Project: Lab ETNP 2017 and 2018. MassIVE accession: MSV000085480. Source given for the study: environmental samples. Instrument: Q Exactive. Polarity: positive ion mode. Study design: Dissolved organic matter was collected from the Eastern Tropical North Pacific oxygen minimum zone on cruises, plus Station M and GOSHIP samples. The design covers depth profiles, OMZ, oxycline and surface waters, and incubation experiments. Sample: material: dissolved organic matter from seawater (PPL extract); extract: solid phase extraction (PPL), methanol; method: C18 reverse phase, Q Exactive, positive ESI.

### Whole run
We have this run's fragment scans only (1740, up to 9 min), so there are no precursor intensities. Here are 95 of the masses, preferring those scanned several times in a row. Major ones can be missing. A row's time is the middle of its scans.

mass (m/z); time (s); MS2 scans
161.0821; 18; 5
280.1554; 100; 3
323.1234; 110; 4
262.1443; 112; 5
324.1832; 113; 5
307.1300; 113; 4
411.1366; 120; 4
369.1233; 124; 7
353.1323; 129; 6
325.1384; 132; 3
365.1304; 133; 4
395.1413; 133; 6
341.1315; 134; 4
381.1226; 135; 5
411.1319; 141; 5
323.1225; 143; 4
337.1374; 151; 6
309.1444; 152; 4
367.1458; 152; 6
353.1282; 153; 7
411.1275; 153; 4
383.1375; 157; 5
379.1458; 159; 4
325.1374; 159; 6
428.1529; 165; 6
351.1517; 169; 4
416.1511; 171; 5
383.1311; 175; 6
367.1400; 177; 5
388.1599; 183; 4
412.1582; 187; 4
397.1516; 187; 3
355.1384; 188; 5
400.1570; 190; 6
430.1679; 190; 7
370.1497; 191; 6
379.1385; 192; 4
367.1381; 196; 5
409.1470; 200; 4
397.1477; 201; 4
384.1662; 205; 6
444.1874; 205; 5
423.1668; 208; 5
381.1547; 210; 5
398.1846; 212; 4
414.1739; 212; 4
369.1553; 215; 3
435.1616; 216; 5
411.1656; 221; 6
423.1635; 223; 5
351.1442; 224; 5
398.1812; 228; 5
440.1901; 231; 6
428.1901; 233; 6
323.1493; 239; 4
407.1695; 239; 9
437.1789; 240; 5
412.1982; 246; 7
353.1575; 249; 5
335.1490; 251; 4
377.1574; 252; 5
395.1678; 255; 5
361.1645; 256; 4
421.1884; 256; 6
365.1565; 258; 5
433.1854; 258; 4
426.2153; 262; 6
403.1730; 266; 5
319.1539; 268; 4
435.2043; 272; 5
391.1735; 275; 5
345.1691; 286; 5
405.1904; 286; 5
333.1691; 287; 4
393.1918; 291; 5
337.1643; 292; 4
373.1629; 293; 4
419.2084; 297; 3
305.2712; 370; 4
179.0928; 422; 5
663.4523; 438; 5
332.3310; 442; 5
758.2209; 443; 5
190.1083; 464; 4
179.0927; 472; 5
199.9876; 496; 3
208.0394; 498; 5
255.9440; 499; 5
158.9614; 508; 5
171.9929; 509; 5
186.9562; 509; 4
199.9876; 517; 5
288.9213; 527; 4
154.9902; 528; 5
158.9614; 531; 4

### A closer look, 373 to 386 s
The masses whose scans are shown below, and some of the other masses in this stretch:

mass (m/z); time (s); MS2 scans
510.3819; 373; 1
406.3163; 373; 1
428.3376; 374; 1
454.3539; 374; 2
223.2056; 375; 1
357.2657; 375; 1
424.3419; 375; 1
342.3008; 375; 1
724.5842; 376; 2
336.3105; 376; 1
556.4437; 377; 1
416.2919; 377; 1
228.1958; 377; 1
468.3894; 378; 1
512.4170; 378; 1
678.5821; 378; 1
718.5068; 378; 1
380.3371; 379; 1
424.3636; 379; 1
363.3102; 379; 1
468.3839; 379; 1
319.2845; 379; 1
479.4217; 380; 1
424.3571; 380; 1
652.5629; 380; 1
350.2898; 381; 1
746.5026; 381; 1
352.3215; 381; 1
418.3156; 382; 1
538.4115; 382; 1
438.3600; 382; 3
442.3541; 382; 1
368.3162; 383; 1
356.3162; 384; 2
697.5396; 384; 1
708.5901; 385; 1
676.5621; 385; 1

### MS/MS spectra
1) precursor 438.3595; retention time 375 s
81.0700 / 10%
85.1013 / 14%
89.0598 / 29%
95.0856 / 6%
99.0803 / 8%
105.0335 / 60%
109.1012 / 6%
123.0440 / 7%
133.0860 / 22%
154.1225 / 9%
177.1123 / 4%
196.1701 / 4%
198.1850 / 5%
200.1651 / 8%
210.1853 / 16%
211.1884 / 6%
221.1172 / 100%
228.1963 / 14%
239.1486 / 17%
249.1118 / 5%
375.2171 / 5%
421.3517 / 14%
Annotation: By mass alone: 154.1225 C9H16NO+, 133.0860 C6H13O3+, 123.0440 C7H7O2+, 109.1012 C8H13+, 99.0803 C6H11O+, 95.0856 C7H11+, 89.0598 C4H9O2+, 85.1013 C6H13+, 81.0700 C6H9+. Commonly read as 133.0860 (polyethylene glycol unit), 89.0598 (polyethylene glycol unit), though other structures fit. No confident formula. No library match.

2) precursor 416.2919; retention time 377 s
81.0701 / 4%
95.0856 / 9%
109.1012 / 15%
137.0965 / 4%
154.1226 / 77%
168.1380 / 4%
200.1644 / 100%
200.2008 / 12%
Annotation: By mass alone: 154.1226 C9H16NO+, 109.1012 C8H13+, 95.0856 C7H11+. Ranked ion formulas (unconfirmed): C22H43NO4P+ 0.39. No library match.

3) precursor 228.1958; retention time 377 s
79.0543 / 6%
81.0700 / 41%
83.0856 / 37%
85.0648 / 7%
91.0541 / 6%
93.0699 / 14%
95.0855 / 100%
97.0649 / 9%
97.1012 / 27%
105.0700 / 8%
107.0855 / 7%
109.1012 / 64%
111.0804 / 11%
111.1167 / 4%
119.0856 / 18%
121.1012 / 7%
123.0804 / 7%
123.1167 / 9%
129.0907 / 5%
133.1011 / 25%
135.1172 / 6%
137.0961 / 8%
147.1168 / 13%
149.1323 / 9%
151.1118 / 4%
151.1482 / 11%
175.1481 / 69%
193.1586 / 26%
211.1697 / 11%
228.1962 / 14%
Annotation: Ion formula C13H26NO2+; adduct and structure open. Likely class: Fatty Acyls.
Peaks:
228.1962: precursor
211.1697: C13H23O2+ loss of NH3
193.1586: C13H21O+ loss of H2O + NH3
175.1481: C13H19+ loss of 2 H2O + NH3
151.1482: C11H19+ loss of C2H7NO2
151.1118: C10H15O+
149.1323: C11H17+
147.1168: C11H15+
135.1172: C10H15+
133.1011: C10H13+
129.0907: C7H13O2+ loss of C6H13N
123.1167: C9H15+
123.0804: C8H11O+
121.1012: C9H13+
119.0856: C9H11+
111.1167: C8H15+
111.0804: C7H11O+
109.1012: C8H13+
107.0855: C8H11+
105.0700: C8H9+
97.1012: C7H13+
97.0649: C6H9O+
95.0855: C7H11+
93.0699: C7H9+
91.0541: C7H7+
85.0648: C5H9O+
83.0856: C6H11+
81.0700: C6H9+
79.0543: C6H7+

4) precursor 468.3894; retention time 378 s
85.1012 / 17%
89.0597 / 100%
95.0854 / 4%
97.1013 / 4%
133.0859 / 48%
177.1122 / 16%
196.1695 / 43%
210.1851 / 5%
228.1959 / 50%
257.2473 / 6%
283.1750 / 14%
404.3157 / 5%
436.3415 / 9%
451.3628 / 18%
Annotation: Ion formula C24H54NO7+; adduct and structure open. Likely class: Organooxygen compounds.
Peaks:
451.3628: C24H51O7+ loss of NH3
283.1750: C12H27O7+
257.2473: C16H33O2+
228.1959: C13H26NO2+
210.1851: C13H24NO+
196.1695: C12H22NO+
97.1013: C7H13+
95.0854: C7H11+
85.1012: C6H13+

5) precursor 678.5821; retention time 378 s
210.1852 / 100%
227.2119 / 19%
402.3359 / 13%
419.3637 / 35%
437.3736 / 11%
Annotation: Tentatively the lipid Cer 45:8;O2 (C45H75NO3, [M+H]+).
Peaks:
402.3359: C26H44NO2+
210.1852: C13H24NO+

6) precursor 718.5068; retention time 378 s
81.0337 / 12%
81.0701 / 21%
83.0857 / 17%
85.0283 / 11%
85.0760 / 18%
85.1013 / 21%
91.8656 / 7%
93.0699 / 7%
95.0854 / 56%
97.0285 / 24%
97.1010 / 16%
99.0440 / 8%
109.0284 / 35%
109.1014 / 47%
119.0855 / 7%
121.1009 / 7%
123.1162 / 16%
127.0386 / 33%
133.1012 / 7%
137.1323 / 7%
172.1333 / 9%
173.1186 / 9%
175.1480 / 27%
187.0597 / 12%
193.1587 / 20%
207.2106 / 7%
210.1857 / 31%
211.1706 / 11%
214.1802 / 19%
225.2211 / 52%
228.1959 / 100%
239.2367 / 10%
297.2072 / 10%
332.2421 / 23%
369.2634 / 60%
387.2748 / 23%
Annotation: By mass alone: 172.1333 C9H18NO2+, 137.1323 C10H17+, 133.1012 C10H13+, 127.0386 C6H7O3+, 123.1162 C9H15+, 121.1009 C9H13+, 119.0855 C9H11+, 109.1014 C8H13+, 109.0284 C6H5O2+, 99.0440 C5H7O2+, 97.1010 C7H13+, 97.0285 C5H5O2+, 95.0854 C7H11+, 93.0699 C7H9+, 85.1013 C6H13+, 85.0760 C4H9N2+, 85.0283 C4H5O2+, 83.0857 C6H11+, 81.0701 C6H9+, 81.0337 C5H5O+. Ranked ion formulas (unconfirmed): C42H72NO6S+ 0.09. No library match.

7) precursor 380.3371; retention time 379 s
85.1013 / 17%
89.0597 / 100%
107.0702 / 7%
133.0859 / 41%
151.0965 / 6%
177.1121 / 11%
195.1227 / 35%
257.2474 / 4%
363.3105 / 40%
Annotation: [M+NH4]+ of C20H42O5; probably 3,6,9,12-Tetraoxatetracosan-1-ol, CCCCCCCCCCCCOCCOCCOCCOCCO or a near isomer. Likely class: Organooxygen compounds.
Peaks:
363.3105: C20H43O5+ loss of NH3
195.1227: C8H19O5+
151.0965: C6H15O4+
107.0702: C4H11O3+
85.1013: C6H13+

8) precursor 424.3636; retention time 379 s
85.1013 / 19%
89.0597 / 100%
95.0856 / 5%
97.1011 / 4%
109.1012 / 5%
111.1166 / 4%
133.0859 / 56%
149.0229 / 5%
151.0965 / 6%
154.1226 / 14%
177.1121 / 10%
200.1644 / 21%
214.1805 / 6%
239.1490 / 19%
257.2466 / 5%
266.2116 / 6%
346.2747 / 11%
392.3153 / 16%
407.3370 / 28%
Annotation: Ion formula C22H50NO6+; adduct and structure open. Likely class: Organooxygen compounds.
Peaks:
407.3370: C22H47O6+ loss of NH3
239.1490: C10H23O6+
214.1805: C12H24NO2+
200.1644: C11H22NO2+
154.1226: C9H16NO+
151.0965: C6H15O4+
111.1166: C8H15+
109.1012: C8H13+
97.1011: C7H13+
95.0856: C7H11+
85.1013: C6H13+

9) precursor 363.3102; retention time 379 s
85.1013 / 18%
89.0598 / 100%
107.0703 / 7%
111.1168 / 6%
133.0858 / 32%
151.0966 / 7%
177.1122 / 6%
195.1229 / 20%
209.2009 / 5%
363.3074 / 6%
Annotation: Comes out with scan 7, and the two masses fit one molecule, C20H42O5, as [M+NH4]+ there and [M+H]+ here. The ion is then C20H43O5+.
Peaks:
363.3074: precursor
195.1229: C8H19O5+
151.0966: C6H15O4+
111.1168: C8H15+
107.0703: C4H11O3+
85.1013: C6H13+

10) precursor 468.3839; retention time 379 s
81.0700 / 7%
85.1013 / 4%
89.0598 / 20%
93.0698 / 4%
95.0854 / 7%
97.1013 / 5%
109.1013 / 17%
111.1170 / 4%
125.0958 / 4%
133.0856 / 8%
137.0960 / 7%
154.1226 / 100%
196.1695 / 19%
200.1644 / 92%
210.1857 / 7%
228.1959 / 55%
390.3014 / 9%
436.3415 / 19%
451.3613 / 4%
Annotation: Ranked ion formulas (unconfirmed): C31H50NO2+ 0.86. Assuming C31H50NO2+: assigned product ions: 228.1959 C13H26NO2+, 210.1857 C13H24NO+, 200.1644 C11H22NO2+, 196.1695 C12H22NO+, 154.1226 C9H16NO+, 137.0960 C9H13O+, 125.0958 C8H13O+, 111.1170 C8H15+, 109.1013 C8H13+, 97.1013 C7H13+, 95.0854 C7H11+, 93.0698 C7H9+, 85.1013 C6H13+, 81.0700 C6H9+. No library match.

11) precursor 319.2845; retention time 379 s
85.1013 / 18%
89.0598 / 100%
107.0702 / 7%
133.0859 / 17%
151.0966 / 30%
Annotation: C18H38O4, [M+H]+: Triethylene Glycol Monododecyl Ether or an isomer (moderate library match). C(CCCCCCC)CCCCOCCOCCOCCO Branching and double-bond position are not determined by this spectrum.
Peaks:
151.0966: C6H15O4+
107.0702: C4H11O3+
85.1013: C6H13+

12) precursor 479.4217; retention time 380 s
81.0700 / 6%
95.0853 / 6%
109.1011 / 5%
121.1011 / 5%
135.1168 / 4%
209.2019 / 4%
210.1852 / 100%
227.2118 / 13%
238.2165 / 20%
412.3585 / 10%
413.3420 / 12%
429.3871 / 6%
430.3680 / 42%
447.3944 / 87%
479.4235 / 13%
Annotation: Ranked ion formulas (unconfirmed): C29H55N2O3+ 0.70. Assuming C29H55N2O3+: assigned product ions: 447.3944 C28H51N2O2+, 430.3680 C28H48NO2+, 412.3585 C28H46NO+, 238.2165 C15H28NO+, 227.2118 C13H27N2O+, 210.1852 C13H24NO+, 209.2019 C13H25N2+, 135.1168 C10H15+, 121.1011 C9H13+, 109.1011 C8H13+, 95.0853 C7H11+, 81.0700 C6H9+. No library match.

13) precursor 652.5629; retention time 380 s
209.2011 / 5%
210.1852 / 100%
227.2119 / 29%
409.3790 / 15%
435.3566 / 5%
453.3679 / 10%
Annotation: Ranked ion formulas (unconfirmed): C38H74N3O5+ 0.50. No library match.

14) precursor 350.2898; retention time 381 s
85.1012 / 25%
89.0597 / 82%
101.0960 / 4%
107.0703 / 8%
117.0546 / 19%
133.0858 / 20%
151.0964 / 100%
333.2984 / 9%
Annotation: Likely formula C18H36O5 ([M+NH4]+, ion C18H40NO5+). Likely class: Carboxylic acids and derivatives.
Structure candidates for C18H36O5 [M+NH4]+, most likely first:
8% CCCCCCCCCCCOCCOCCOCC(=O)OC (in silico)
4% CCCCCCCCCCCOCCOCCOCCOC=O (in silico)
88% none of these
Peaks:
151.0964: C6H15O4+
117.0546: C5H9O3+
107.0703: C4H11O3+
101.0960: C6H13O+
85.1012: C6H13+

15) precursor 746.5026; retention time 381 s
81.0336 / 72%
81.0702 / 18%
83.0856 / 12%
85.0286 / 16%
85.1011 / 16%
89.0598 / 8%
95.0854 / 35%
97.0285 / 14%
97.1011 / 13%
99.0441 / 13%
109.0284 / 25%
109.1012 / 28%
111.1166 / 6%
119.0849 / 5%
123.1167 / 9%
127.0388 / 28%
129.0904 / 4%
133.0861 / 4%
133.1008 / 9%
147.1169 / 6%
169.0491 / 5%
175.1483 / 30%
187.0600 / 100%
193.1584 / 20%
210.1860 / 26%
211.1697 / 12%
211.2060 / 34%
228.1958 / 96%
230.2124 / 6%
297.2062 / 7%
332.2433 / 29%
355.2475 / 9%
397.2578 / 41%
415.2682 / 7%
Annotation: By mass alone: 147.1169 C11H15+, 133.1008 C10H13+, 127.0388 C6H7O3+, 123.1167 C9H15+, 111.1166 C8H15+, 109.1012 C8H13+, 109.0284 C6H5O2+, 99.0441 C5H7O2+, 97.1011 C7H13+, 97.0285 C5H5O2+, 95.0854 C7H11+, 89.0598 C4H9O2+, 85.1011 C6H13+, 85.0286 C4H5O2+, 83.0856 C6H11+, 81.0702 C6H9+, 81.0336 C5H5O+. No confident formula. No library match.

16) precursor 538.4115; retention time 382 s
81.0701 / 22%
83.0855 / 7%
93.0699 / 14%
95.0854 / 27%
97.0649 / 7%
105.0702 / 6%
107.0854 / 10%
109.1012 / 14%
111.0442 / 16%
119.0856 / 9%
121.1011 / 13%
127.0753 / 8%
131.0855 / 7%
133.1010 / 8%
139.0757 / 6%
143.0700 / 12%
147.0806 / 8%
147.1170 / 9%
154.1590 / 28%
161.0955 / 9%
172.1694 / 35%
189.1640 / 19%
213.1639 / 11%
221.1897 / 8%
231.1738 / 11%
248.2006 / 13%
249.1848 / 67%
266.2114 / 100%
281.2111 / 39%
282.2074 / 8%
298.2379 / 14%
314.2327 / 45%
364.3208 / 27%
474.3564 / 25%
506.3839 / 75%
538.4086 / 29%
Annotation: Ion formula C31H56NO6+; adduct and structure open.
Peaks:
538.4086: precursor
506.3839: C30H52NO5+ loss of CH4O
474.3564: C29H48NO4+
364.3208: C23H42NO2+
314.2327: C17H32NO4+
298.2379: C17H32NO3+
282.2074: C16H28NO3+
281.2111: C17H29O3+
266.2114: C16H28NO2+
249.1848: C16H25O2+
248.2006: C16H26NO+
231.1738: C16H23O+
221.1897: C15H25O+
213.1639: C16H21+
189.1640: C14H21+
172.1694: C10H22NO+
161.0955: C11H13O+
154.1590: C10H20N+
147.1170: C11H15+
147.0806: C10H11O+
143.0700: C7H11O3+
139.0757: C8H11O2+
133.1010: C10H13+
131.0855: C10H11+
127.0753: C7H11O2+
121.1011: C9H13+
119.0856: C9H11+
111.0442: C6H7O2+
109.1012: C8H13+
107.0854: C8H11+
105.0702: C8H9+
97.0649: C6H9O+
95.0854: C7H11+
93.0699: C7H9+
83.0855: C6H11+
81.0701: C6H9+

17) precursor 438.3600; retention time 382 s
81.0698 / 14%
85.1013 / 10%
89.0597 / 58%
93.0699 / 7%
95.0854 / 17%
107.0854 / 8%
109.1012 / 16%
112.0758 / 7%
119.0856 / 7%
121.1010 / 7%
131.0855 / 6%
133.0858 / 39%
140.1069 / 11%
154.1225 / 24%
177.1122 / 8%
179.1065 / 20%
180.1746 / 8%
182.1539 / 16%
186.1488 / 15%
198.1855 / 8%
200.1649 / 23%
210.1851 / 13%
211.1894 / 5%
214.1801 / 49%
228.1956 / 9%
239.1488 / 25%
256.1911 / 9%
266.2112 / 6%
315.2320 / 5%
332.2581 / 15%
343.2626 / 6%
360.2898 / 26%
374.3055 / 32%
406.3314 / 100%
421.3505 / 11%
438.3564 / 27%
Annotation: By mass alone: 154.1225 C9H16NO+, 140.1069 C8H14NO+, 133.0858 C6H13O3+, 131.0855 C10H11+, 121.1010 C9H13+, 119.0856 C9H11+, 112.0758 C6H10NO+, 109.1012 C8H13+, 107.0854 C8H11+, 95.0854 C7H11+, 93.0699 C7H9+, 89.0597 C4H9O2+, 85.1013 C6H13+, 81.0698 C6H9+. Commonly read as 133.0858 (polyethylene glycol unit), 89.0597 (polyethylene glycol unit), though other structures fit. No confident formula. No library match.

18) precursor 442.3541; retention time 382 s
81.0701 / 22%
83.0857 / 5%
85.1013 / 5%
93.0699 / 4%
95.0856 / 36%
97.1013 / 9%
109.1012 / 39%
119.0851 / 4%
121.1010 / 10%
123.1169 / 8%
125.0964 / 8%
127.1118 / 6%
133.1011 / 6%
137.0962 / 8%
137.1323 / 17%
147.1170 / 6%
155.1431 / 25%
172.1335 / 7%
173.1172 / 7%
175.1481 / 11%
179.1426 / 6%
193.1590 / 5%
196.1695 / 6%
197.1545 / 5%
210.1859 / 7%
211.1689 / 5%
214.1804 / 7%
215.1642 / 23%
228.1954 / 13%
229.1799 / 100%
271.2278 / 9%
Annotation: Ranked ion formulas (unconfirmed): C25H48NO5+ 0.52. Assuming C25H48NO5+: fragments: 229.1799 C13H25O3+, 228.1954 C13H26NO2+, 215.1642 C12H23O3+, 214.1804 C12H24NO2+, 211.1689 C13H23O2+, 210.1859 C13H24NO+, 197.1545 C12H21O2+, 196.1695 C12H22NO+, 193.1590 C13H21O+, 179.1426 C12H19O+, 175.1481 C13H19+, 173.1172 C9H17O3+, 172.1335 C9H18NO2+, 155.1431 C10H19O+, 147.1170 C11H15+, 137.1323 C10H17+, 137.0962 C9H13O+, 133.1011 C10H13+, 127.1118 C8H15O+, 125.0964 C8H13O+, 123.1169 C9H15+, 121.1010 C9H13+, 119.0851 C9H11+, 109.1012 C8H13+, 97.1013 C7H13+, 95.0856 C7H11+, 93.0699 C7H9+, 85.1013 C6H13+, 83.0857 C6H11+, 81.0701 C6H9+. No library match.

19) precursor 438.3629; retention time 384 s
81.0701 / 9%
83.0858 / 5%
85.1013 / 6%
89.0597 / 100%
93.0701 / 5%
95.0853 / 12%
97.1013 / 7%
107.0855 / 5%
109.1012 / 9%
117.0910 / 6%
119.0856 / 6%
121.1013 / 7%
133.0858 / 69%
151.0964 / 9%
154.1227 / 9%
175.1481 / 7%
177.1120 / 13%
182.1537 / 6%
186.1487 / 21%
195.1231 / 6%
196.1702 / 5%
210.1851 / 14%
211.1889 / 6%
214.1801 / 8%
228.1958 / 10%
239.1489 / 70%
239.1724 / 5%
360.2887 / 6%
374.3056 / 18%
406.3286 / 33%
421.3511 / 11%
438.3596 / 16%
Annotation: By mass alone: 154.1227 C9H16NO+, 151.0964 C6H15O4+, 133.0858 C6H13O3+, 121.1013 C9H13+, 119.0856 C9H11+, 117.0910 C6H13O2+, 109.1012 C8H13+, 107.0855 C8H11+, 97.1013 C7H13+, 95.0853 C7H11+, 93.0701 C7H9+, 89.0597 C4H9O2+, 85.1013 C6H13+, 83.0858 C6H11+, 81.0701 C6H9+. Commonly read as 133.0858 (polyethylene glycol unit), 89.0597 (polyethylene glycol unit), though other structures fit. No confident formula. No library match.

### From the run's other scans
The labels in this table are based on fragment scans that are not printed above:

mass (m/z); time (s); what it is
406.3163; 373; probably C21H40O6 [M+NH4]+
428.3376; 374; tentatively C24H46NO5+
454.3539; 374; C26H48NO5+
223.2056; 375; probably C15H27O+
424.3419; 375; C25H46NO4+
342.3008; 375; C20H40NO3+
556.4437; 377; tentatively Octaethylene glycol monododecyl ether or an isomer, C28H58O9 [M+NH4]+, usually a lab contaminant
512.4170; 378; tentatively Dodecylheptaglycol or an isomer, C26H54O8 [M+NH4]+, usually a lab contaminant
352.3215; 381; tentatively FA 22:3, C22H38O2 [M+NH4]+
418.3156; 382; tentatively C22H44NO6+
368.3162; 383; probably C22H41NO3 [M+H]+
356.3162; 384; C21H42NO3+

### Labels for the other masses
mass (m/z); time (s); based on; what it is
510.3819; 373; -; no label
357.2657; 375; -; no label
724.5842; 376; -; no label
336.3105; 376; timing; probably [M+NH4]+ of the molecule that gives 319.2845 (tentatively Triethylene Glycol Monododecyl Ether or an isomer), usually a lab contaminant
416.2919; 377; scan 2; no label
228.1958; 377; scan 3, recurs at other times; C13H26NO2+ (perhaps background, or a peak's tail)
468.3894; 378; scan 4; C24H54NO7+, in a PEG-type series, so probably a contaminant
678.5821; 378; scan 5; tentatively Cer 45:8;O2, C45H75NO3 [M+H]+
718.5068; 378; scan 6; no label
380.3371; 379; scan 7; likely 3,6,9,12-Tetraoxatetracosan-1-ol or an isomer, C20H42O5 [M+NH4]+, usually a lab contaminant
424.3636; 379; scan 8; C22H50NO6+, in a PEG-type series, so probably a contaminant
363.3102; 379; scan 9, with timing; probably [M+H]+ of the molecule that gives 380.3371 (likely 3,6,9,12-Tetraoxatetracosan-1-ol or an isomer), usually a lab contaminant
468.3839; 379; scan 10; no label
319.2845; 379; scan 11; tentatively Triethylene Glycol Monododecyl Ether or an isomer, C18H38O4 [M+H]+, usually a lab contaminant
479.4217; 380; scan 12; no label
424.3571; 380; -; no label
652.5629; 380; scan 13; no label
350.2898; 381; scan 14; probably C18H36O5 [M+NH4]+
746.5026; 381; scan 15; no label
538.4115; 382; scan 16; C31H56NO6+
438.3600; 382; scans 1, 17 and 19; no label
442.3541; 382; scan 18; no label
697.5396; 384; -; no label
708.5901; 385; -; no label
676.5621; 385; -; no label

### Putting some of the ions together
- At 379 s, 2 masses probably come from one molecule, likely 3,6,9,12-Tetraoxatetracosan-1-ol or an isomer (C20H42O5), usually a lab contaminant: 380.3371 [M+NH4]+ and 363.3102 [M+H]+.
- At 379 s, 2 masses probably come from one molecule, tentatively Triethylene Glycol Monododecyl Ether or an isomer (C18H38O4), usually a lab contaminant: 319.2845 [M+H]+ and 336.3105 [M+NH4]+.